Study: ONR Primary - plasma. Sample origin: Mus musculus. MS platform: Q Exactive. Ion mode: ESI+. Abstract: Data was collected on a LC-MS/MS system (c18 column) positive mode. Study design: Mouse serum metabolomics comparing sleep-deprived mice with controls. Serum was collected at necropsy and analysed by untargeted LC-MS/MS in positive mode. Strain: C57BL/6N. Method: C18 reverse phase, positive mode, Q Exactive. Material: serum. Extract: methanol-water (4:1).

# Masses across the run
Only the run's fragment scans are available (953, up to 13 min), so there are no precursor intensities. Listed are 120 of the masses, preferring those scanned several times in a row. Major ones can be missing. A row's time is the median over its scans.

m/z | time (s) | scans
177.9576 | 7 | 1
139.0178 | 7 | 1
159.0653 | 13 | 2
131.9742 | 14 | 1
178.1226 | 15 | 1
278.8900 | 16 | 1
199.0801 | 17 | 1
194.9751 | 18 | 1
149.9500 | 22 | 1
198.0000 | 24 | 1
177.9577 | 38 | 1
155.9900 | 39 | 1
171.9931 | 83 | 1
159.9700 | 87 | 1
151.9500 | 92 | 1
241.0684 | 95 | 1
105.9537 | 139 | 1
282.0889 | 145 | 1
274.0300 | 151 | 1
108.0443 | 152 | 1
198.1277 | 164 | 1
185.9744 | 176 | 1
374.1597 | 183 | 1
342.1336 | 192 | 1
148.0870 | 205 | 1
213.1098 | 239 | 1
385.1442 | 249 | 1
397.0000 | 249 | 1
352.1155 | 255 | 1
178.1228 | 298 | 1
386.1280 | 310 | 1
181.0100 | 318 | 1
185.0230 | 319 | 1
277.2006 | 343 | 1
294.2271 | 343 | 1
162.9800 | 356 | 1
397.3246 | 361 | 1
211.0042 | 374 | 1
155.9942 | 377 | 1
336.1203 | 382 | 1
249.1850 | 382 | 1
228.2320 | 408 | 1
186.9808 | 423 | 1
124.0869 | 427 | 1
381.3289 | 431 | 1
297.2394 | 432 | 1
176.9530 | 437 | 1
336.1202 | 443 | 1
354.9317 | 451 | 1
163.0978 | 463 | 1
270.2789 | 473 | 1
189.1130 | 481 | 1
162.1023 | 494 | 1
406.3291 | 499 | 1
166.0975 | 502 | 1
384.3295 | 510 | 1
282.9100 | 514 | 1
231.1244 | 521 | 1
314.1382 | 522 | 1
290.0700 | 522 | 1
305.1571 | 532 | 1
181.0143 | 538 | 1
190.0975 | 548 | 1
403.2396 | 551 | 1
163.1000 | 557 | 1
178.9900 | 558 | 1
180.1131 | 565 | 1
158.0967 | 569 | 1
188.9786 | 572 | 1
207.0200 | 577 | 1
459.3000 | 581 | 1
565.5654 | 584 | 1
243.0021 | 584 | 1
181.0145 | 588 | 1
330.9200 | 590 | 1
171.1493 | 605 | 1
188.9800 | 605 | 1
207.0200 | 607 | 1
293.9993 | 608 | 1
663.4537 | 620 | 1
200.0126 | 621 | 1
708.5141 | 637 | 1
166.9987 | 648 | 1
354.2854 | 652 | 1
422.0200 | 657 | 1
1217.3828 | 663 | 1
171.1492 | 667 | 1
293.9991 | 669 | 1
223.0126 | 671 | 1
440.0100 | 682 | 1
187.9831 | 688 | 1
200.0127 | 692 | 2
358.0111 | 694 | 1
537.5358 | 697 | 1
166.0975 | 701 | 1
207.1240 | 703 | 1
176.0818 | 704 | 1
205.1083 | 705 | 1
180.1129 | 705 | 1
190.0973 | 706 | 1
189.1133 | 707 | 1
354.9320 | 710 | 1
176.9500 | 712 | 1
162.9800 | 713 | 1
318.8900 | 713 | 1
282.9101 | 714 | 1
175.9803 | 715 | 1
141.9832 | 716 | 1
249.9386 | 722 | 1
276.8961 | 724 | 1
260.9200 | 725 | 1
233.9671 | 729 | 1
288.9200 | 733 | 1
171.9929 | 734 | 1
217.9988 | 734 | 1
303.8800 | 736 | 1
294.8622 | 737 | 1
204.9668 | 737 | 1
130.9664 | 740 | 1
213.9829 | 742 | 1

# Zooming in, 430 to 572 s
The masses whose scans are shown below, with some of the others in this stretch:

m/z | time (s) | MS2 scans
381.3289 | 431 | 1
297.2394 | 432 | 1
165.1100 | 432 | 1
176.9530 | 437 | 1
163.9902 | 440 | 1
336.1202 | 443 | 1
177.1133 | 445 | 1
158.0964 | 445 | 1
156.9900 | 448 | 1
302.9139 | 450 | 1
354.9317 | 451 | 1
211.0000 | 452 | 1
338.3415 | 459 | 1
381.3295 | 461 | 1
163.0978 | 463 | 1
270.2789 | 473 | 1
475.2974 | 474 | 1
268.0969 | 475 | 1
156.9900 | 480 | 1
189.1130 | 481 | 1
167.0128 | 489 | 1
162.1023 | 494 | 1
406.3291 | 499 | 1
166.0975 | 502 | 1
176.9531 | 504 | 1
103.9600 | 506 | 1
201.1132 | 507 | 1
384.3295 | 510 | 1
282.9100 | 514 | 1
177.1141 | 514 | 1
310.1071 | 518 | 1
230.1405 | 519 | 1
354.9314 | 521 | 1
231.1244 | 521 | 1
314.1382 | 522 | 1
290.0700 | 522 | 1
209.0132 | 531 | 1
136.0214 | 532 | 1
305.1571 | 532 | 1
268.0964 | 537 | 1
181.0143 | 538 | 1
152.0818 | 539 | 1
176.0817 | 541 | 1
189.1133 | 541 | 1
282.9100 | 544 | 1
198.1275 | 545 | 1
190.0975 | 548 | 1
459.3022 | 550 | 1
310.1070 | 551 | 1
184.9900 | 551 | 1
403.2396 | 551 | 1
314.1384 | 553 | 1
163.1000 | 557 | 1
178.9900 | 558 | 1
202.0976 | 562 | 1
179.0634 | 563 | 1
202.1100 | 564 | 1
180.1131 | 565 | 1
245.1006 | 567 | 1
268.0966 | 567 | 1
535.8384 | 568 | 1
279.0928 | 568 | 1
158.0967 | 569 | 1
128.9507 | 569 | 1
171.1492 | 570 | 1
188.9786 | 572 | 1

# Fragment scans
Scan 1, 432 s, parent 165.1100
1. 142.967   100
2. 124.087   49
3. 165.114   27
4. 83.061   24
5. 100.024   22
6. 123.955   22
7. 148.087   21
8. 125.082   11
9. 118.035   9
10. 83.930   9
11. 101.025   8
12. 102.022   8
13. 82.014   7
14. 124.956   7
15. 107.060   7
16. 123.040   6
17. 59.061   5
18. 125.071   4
No confident formula. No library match.

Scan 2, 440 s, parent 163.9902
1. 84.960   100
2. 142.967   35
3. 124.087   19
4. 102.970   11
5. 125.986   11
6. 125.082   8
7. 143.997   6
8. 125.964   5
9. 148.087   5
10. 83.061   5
Reads as inorganic or metal-containing ion.

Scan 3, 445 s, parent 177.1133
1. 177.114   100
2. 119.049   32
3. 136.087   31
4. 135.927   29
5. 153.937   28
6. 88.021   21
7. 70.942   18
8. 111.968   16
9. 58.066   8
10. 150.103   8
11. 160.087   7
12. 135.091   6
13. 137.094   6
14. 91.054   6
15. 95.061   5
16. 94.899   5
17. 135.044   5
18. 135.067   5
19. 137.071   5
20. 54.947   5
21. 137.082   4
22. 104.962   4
Ion formula probably C9H13N4+. Another ion of the same compound would help confirm this.

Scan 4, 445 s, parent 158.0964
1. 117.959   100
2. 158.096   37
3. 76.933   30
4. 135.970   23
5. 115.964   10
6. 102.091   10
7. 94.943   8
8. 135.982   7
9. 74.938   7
Reads as inorganic or metal-containing ion.

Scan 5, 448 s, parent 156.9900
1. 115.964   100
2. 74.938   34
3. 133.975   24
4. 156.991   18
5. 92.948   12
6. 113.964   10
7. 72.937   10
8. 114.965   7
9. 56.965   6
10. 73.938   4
Reads as inorganic or metal-containing ion.

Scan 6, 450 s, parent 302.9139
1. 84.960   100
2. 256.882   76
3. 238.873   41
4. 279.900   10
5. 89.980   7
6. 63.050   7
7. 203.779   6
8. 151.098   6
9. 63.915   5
Reads as inorganic or metal-containing ion.

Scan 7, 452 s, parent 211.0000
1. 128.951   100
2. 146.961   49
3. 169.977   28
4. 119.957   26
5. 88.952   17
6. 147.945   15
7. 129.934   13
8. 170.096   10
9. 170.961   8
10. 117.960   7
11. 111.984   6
Reads as inorganic or metal-containing ion.

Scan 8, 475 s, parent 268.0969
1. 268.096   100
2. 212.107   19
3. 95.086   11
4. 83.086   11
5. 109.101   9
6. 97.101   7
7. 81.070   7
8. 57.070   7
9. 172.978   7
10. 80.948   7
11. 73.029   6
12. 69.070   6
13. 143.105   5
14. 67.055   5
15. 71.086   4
The ion is C16H14NO3+.

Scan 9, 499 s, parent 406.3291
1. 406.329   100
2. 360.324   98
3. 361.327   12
The ion is C23H45NNaO3+. Another ion of the same compound would help confirm this.
Peak assignments: 360.324 C22H43NNaO+ (loss of CH2O2); 406.329 C23H45NNaO3+ (precursor)

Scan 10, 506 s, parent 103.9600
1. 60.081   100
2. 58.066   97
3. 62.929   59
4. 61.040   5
No confident formula. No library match.

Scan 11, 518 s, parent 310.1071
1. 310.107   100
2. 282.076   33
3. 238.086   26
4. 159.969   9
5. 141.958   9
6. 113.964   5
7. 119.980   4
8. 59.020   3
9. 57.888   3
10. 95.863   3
Likely formula C18H15NO4 ([M+H]+, ion C18H16NO4+).
Chance of each structure for C18H15NO4 [M+H]+: ethyl 4-(1,3-dioxo-4H-isoquinolin-2-yl)benzoate, CCOC(=O)c1ccc(N2C(=O)Cc3ccccc3C2=O)cc1 (39%); ethyl 2-(4-hydroxyphenyl)-4-oxo-1H-quinoline-6-carboxylate, CCOC(=O)c1ccc2[nH]c(-c3ccc(O)cc3)cc(=O)c2c1 (5%); none of these (56%)
Peak assignments: 238.086 C15H12NO2+ (loss of C3H4O2); 282.076 C16H12NO4+ (loss of C2H4); 310.107 C18H16NO4+ (precursor)

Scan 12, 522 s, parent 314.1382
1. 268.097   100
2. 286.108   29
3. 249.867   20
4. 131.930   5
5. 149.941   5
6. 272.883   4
Mass differences fit C2H4 to 286.108, C2H6O to 268.097. Ranked ion formulas (unconfirmed): C18H20NO4+ 0.85. If C18H20NO4+: assigned product ions: 286.108 C16H16NO4+, 268.097 C16H14NO3+. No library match.

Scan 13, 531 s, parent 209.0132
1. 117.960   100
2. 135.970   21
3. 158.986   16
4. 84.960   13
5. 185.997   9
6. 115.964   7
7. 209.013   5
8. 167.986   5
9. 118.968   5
Reads as inorganic or metal-containing ion.

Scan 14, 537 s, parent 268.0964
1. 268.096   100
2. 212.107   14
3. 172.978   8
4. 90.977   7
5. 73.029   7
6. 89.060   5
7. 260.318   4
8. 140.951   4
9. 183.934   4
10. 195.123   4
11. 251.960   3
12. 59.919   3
Ion formula probably C16H14NO3+.

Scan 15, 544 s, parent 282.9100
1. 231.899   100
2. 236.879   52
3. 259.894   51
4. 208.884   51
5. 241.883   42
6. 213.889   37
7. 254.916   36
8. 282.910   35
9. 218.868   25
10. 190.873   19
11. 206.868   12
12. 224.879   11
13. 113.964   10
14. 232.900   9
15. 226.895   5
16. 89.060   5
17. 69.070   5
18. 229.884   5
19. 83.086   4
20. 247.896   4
Reads as inorganic or metal-containing ion.

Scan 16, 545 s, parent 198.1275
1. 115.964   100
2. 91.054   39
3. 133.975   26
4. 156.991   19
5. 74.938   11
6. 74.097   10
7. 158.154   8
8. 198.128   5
The ion is C14H16N+. Some main peaks are unassigned, so the spectrum may be mixed.

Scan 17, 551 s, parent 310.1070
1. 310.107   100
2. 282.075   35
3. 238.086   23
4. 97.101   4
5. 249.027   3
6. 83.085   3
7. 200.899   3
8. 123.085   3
The ion is C18H16NO4+.
Chance of each structure for C18H15NO4 [M+H]+: ethyl 4-(1,3-dioxo-4H-isoquinolin-2-yl)benzoate, CCOC(=O)c1ccc(N2C(=O)Cc3ccccc3C2=O)cc1 (8%); ethyl 2-(4-hydroxyphenyl)-4-oxoquinoline-1-carboxylate, CCOC(=O)n1c(-c2ccc(O)cc2)cc(=O)c2ccccc21 (3%); ethyl N-(2-oxo-3-phenylchromen-7-yl)carbamate, CCOC(=O)Nc1ccc2cc(-c3ccccc3)c(=O)oc2c1 (3%); none of these (86%)
Peak assignments: 238.086 C15H12NO2+ (loss of C3H4O2); 282.075 C16H12NO4+ (loss of C2H4); 310.107 C18H16NO4+ (precursor)

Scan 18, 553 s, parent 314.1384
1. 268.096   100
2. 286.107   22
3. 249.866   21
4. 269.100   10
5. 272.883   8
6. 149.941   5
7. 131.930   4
Mass differences fit C2H4 to 286.107, C2H6O to 268.096. Ranked ion formulas (unconfirmed): C18H20NO4+ 0.43. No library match.

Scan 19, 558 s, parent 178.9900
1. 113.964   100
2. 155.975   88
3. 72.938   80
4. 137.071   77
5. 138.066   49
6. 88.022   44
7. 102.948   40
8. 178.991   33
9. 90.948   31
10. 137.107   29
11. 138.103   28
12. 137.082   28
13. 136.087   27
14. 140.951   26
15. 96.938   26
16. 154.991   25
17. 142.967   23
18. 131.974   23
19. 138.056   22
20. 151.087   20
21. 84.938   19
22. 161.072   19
Reads as inorganic or metal-containing ion.

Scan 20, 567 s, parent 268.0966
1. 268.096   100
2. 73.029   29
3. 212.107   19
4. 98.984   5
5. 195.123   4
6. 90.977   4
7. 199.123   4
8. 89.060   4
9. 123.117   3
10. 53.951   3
Ion formula probably C16H14NO3+. This spectrum alone may not be enough to confirm it.
Peak assignments: 73.029 C3H5O2+ (loss of C13H9NO); 212.107 C14H14NO+ (loss of C2O2); 268.096 C16H14NO3+ (precursor)

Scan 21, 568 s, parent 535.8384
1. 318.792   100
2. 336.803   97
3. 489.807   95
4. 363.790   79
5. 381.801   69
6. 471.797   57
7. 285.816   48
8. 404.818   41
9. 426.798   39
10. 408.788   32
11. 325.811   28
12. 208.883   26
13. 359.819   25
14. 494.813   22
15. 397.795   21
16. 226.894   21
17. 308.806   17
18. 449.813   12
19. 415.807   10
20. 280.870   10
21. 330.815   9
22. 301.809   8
Reads as inorganic or metal-containing ion.

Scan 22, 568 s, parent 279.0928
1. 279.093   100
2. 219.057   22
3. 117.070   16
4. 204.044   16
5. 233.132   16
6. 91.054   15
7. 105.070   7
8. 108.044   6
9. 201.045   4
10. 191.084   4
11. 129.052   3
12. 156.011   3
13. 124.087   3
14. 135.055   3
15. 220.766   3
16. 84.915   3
The ion is C18H16OP+. A better scan would help confirm this.

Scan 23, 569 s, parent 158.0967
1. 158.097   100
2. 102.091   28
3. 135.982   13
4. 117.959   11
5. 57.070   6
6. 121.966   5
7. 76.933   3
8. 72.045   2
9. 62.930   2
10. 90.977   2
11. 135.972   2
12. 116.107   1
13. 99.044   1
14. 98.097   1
Reads as inorganic or metal-containing ion. A better scan would help confirm this.

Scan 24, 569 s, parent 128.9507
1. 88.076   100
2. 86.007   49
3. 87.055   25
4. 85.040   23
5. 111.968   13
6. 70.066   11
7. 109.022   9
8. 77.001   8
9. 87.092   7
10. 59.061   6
No confident formula. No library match.

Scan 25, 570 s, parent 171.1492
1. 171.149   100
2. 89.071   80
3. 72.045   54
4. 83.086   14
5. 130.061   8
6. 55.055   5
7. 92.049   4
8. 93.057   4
Likely formula C9H18N2O ([M+H]+, ion C9H19N2O+).
Chance of each structure for C9H18N2O [M+H]+: 3-Cyclohexyl-1,1-dimethylurea, CN(C)C(=O)NC1CCCCC1 (28%); none of these (72%)
Peak assignments: 55.055 C4H7+ (loss of C5H12N2O); 72.045 C3H6NO+ (loss of C6H13N); 83.086 C6H11+ (loss of C3H8N2O); 89.071 C3H9N2O+ (loss of C6H10); 92.049 C6H6N+; 171.149 C9H19N2O+ (precursor)

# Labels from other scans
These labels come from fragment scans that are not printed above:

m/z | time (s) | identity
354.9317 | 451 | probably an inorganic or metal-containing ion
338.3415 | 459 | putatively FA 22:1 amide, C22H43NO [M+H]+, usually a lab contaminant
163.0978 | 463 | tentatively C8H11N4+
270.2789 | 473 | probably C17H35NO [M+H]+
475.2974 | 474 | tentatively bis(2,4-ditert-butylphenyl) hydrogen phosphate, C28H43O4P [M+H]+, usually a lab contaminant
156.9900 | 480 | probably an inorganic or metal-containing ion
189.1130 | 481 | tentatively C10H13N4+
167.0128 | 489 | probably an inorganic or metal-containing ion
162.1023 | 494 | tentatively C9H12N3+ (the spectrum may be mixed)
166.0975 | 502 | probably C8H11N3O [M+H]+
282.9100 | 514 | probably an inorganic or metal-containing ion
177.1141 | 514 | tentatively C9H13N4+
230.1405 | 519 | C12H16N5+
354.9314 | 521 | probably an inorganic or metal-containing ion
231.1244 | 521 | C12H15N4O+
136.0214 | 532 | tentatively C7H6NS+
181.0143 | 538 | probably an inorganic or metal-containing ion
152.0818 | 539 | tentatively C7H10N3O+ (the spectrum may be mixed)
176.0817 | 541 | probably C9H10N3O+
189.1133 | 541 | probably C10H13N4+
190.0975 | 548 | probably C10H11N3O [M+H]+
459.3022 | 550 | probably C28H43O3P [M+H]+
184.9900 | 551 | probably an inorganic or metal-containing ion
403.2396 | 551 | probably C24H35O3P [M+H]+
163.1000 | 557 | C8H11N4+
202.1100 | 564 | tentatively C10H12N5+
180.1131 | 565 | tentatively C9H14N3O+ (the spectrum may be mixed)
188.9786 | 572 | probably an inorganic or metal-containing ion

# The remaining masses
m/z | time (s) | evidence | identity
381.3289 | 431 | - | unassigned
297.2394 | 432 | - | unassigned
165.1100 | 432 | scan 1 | unassigned
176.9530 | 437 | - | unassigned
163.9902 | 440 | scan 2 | probably an inorganic or metal-containing ion
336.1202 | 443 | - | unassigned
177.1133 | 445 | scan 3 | tentatively C9H13N4+
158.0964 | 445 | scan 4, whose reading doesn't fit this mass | unassigned
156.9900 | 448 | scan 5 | probably an inorganic or metal-containing ion
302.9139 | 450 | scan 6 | probably an inorganic or metal-containing ion
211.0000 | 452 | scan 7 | probably an inorganic or metal-containing ion
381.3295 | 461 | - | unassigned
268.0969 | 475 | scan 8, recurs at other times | probably C16H14NO3+ (perhaps background, or a peak's tail)
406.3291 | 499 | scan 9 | probably C23H45NNaO3+
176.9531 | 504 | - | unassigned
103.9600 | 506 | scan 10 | unassigned
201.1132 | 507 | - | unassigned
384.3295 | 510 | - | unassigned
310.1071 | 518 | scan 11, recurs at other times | probably C18H15NO4 [M+H]+ (perhaps background, or a peak's tail)
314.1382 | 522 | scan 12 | unassigned
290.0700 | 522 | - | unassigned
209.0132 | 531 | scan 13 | probably an inorganic or metal-containing ion
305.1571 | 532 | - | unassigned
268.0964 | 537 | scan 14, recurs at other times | tentatively C16H14NO3+ (perhaps background, or a peak's tail)
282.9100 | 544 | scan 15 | probably an inorganic or metal-containing ion
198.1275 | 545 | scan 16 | probably C14H16N+ (the spectrum may be mixed)
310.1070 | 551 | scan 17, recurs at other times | C18H16NO4+ (perhaps background, or a peak's tail)
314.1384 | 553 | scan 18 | unassigned
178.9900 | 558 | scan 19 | probably an inorganic or metal-containing ion
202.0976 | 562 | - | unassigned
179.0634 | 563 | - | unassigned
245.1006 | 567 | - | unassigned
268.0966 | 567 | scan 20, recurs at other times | tentatively C16H14NO3+ (perhaps background, or a peak's tail)
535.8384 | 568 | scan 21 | probably an inorganic or metal-containing ion
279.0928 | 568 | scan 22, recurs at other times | probably C18H16OP+ (perhaps background, or a peak's tail)
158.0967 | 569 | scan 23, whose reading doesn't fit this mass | unassigned
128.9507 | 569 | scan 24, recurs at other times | unassigned (perhaps background, or a peak's tail)
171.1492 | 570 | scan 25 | probably C9H18N2O [M+H]+